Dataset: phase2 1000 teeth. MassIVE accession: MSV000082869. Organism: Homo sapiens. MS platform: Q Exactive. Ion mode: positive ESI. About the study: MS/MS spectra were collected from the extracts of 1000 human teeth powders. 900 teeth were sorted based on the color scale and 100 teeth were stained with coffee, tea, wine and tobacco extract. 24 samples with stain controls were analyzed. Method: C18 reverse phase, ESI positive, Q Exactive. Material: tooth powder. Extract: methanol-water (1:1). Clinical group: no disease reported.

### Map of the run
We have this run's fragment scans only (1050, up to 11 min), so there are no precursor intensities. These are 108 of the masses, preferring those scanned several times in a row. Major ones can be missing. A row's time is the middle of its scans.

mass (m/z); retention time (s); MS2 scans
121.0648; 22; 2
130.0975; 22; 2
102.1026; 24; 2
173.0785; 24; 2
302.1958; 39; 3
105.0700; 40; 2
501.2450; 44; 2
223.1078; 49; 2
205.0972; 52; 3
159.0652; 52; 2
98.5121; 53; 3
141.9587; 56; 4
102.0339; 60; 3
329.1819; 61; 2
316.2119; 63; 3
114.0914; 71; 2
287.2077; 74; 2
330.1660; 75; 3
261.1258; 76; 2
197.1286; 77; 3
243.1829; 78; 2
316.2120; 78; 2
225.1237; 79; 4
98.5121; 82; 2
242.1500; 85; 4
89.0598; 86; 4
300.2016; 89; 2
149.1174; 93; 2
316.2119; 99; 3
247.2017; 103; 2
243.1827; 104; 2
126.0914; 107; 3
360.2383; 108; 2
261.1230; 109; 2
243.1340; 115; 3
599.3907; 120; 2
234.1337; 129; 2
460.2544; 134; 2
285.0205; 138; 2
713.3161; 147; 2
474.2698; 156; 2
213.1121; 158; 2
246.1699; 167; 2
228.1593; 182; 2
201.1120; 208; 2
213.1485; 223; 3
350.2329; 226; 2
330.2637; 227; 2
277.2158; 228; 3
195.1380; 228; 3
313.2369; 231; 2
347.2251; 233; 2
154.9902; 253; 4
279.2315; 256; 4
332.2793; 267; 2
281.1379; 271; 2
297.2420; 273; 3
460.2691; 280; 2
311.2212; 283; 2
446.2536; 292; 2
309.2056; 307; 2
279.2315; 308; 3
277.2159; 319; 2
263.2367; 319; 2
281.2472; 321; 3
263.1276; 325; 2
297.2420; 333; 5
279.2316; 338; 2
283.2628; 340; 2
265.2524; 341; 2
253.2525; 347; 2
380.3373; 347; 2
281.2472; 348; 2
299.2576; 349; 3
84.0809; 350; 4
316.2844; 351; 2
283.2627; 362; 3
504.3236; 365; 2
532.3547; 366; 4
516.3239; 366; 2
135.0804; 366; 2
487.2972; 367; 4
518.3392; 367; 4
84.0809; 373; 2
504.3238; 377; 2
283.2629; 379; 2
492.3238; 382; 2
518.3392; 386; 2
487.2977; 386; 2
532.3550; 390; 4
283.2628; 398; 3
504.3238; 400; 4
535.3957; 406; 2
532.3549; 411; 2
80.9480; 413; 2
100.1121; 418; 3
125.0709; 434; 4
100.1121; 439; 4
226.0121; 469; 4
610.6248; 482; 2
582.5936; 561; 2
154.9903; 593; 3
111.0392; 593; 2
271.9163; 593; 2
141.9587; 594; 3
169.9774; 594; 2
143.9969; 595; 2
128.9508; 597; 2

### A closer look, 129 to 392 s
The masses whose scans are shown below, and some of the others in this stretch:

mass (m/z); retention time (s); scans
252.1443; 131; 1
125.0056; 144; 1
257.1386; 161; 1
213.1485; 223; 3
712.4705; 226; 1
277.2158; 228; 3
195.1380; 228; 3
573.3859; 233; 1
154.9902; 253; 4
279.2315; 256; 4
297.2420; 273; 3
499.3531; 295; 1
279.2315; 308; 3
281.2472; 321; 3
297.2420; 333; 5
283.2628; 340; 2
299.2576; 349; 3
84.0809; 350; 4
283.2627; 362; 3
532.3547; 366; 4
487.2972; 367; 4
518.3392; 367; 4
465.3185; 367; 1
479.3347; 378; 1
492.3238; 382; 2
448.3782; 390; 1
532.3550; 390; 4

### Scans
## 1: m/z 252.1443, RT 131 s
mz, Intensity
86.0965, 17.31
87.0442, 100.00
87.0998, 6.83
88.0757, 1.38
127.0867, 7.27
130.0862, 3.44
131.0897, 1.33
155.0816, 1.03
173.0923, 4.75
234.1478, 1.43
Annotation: Ion formula probably C10H22NO6+. This ion alone may not settle the call.
Peak assignments: 86.0965: C5H12N+; 87.0442: C4H7O2+

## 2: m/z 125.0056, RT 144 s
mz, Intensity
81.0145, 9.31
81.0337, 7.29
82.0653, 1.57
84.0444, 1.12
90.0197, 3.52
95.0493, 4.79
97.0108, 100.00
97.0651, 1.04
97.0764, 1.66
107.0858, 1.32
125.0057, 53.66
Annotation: Likely formula C6H4OS ([M+H]+, ion C6H5OS+).
Peak assignments: 81.0337: C5H5O+; 97.0108: C5H5S+; 125.0057: C6H5OS+ precursor

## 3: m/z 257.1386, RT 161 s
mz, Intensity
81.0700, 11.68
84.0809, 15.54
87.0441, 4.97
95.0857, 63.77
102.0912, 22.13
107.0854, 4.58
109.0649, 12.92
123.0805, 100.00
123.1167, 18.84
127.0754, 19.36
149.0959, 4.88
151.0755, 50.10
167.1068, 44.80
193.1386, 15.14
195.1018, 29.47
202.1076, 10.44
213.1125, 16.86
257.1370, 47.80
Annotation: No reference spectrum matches. No formula scored well. Mass differences fit C6H10O5 to 95.0857. Low-mass fragments fit 127.0754 C7H11O2+, 123.1167 C9H15+, 123.0805 C8H11O+, 109.0649 C7H9O+, 102.0912 C5H12NO+, 95.0857 C7H11+, 84.0809 C5H10N+, 81.0700 C6H9+.

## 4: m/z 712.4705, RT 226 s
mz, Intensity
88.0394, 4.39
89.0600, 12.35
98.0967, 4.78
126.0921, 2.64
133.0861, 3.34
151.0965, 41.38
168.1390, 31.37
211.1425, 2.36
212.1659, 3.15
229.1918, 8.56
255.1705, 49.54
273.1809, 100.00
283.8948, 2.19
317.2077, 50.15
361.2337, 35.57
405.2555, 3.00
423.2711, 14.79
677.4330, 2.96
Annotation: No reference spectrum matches. No formula scored well. Low-mass fragments fit 168.1390 C10H18NO+, 89.0600 C4H9O2+.

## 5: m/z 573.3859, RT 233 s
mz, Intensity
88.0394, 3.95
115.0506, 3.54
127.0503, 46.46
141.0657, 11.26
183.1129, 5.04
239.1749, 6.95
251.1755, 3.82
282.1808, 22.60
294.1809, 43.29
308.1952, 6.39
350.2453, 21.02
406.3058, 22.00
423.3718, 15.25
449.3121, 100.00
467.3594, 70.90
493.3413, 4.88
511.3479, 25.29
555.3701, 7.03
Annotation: Ion formula probably C28H53N4O8+.
Peak assignments: 127.0503: C5H7N2O2+; 141.0657: C6H9N2O2+; 183.1129: C9H15N2O2+; 239.1749: C13H23N2O2+; 282.1808: C14H24N3O3+; 294.1809: C15H24N3O3+; 406.3058: C23H40N3O3+; 449.3121: C23H45O8+; 511.3479: C26H47N4O6+

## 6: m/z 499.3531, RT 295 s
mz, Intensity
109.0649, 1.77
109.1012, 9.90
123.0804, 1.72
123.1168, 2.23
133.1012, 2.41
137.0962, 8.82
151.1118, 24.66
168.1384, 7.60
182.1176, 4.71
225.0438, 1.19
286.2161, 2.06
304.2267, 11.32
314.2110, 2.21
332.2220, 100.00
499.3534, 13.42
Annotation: Likely formula C30H46N2O4 ([M+H]+, ion C30H47N2O4+). Class: Prenol lipids.
Peak assignments: 109.1012: C8H13+; 137.0962: C9H13O+; 151.1118: C10H15O+; 168.1384: C10H18NO+; 182.1176: C10H16NO2+; 304.2267: C19H30NO2+; 332.2220: C20H30NO3+; 499.3534: C30H47N2O4+ precursor

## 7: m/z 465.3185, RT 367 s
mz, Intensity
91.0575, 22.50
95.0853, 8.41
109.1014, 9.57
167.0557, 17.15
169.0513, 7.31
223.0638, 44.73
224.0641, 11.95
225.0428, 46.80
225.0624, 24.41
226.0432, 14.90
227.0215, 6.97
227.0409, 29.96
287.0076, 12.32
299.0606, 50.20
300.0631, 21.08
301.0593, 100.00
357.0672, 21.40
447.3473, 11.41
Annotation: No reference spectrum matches. No formula scored well. Low-mass fragments fit 109.1014 C8H13+, 95.0853 C7H11+.

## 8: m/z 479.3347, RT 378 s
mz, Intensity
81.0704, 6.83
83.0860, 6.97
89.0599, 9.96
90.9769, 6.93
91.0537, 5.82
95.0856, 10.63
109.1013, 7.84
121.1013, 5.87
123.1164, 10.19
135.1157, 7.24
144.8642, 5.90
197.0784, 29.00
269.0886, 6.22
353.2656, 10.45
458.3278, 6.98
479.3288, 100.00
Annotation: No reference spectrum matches. Candidate ion formulas, none certain: C26H48NaO6+, score 0.10. Low-mass fragments fit 123.1164 C9H15+, 121.1013 C9H13+, 109.1013 C8H13+, 95.0856 C7H11+, 91.0537 C7H7+, 89.0599 C4H9O2+, 83.0860 C6H11+, 81.0704 C6H9+.

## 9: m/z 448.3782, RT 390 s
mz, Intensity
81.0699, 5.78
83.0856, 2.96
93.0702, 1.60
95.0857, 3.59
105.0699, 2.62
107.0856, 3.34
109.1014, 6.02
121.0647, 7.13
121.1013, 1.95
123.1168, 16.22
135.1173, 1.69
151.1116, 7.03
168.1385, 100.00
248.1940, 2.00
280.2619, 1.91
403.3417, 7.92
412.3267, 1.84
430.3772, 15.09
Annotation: Ion formula probably C28H50NO3+.
Peak assignments: 81.0699: C6H9+; 109.1014: C8H13+; 121.0647: C8H9O+; 123.1168: C9H15+; 151.1116: C10H15O+; 168.1385: C10H18NO+

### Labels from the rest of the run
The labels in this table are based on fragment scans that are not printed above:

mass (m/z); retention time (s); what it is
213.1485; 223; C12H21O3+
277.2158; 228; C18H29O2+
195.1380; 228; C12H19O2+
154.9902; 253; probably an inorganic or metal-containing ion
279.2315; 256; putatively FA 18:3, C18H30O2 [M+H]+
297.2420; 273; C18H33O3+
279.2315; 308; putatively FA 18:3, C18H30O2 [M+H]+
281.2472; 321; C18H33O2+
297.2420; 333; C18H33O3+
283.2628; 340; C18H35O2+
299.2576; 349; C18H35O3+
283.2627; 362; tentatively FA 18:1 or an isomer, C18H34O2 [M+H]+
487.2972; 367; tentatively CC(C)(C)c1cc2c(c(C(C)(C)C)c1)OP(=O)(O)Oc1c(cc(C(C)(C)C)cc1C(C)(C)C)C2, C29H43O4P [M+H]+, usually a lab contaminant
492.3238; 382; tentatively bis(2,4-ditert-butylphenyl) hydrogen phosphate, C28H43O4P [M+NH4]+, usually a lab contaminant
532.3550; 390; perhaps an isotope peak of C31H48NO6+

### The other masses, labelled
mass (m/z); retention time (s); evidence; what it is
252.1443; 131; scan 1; tentatively C10H22NO6+
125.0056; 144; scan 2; probably C6H4OS [M+H]+
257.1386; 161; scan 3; unknown
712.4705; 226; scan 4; unknown
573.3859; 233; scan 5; tentatively C28H53N4O8+
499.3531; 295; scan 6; probably C30H46N2O4 [M+H]+
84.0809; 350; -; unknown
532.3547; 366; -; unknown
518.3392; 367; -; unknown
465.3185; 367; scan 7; unknown
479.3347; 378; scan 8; unknown
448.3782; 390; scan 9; tentatively C28H50NO3+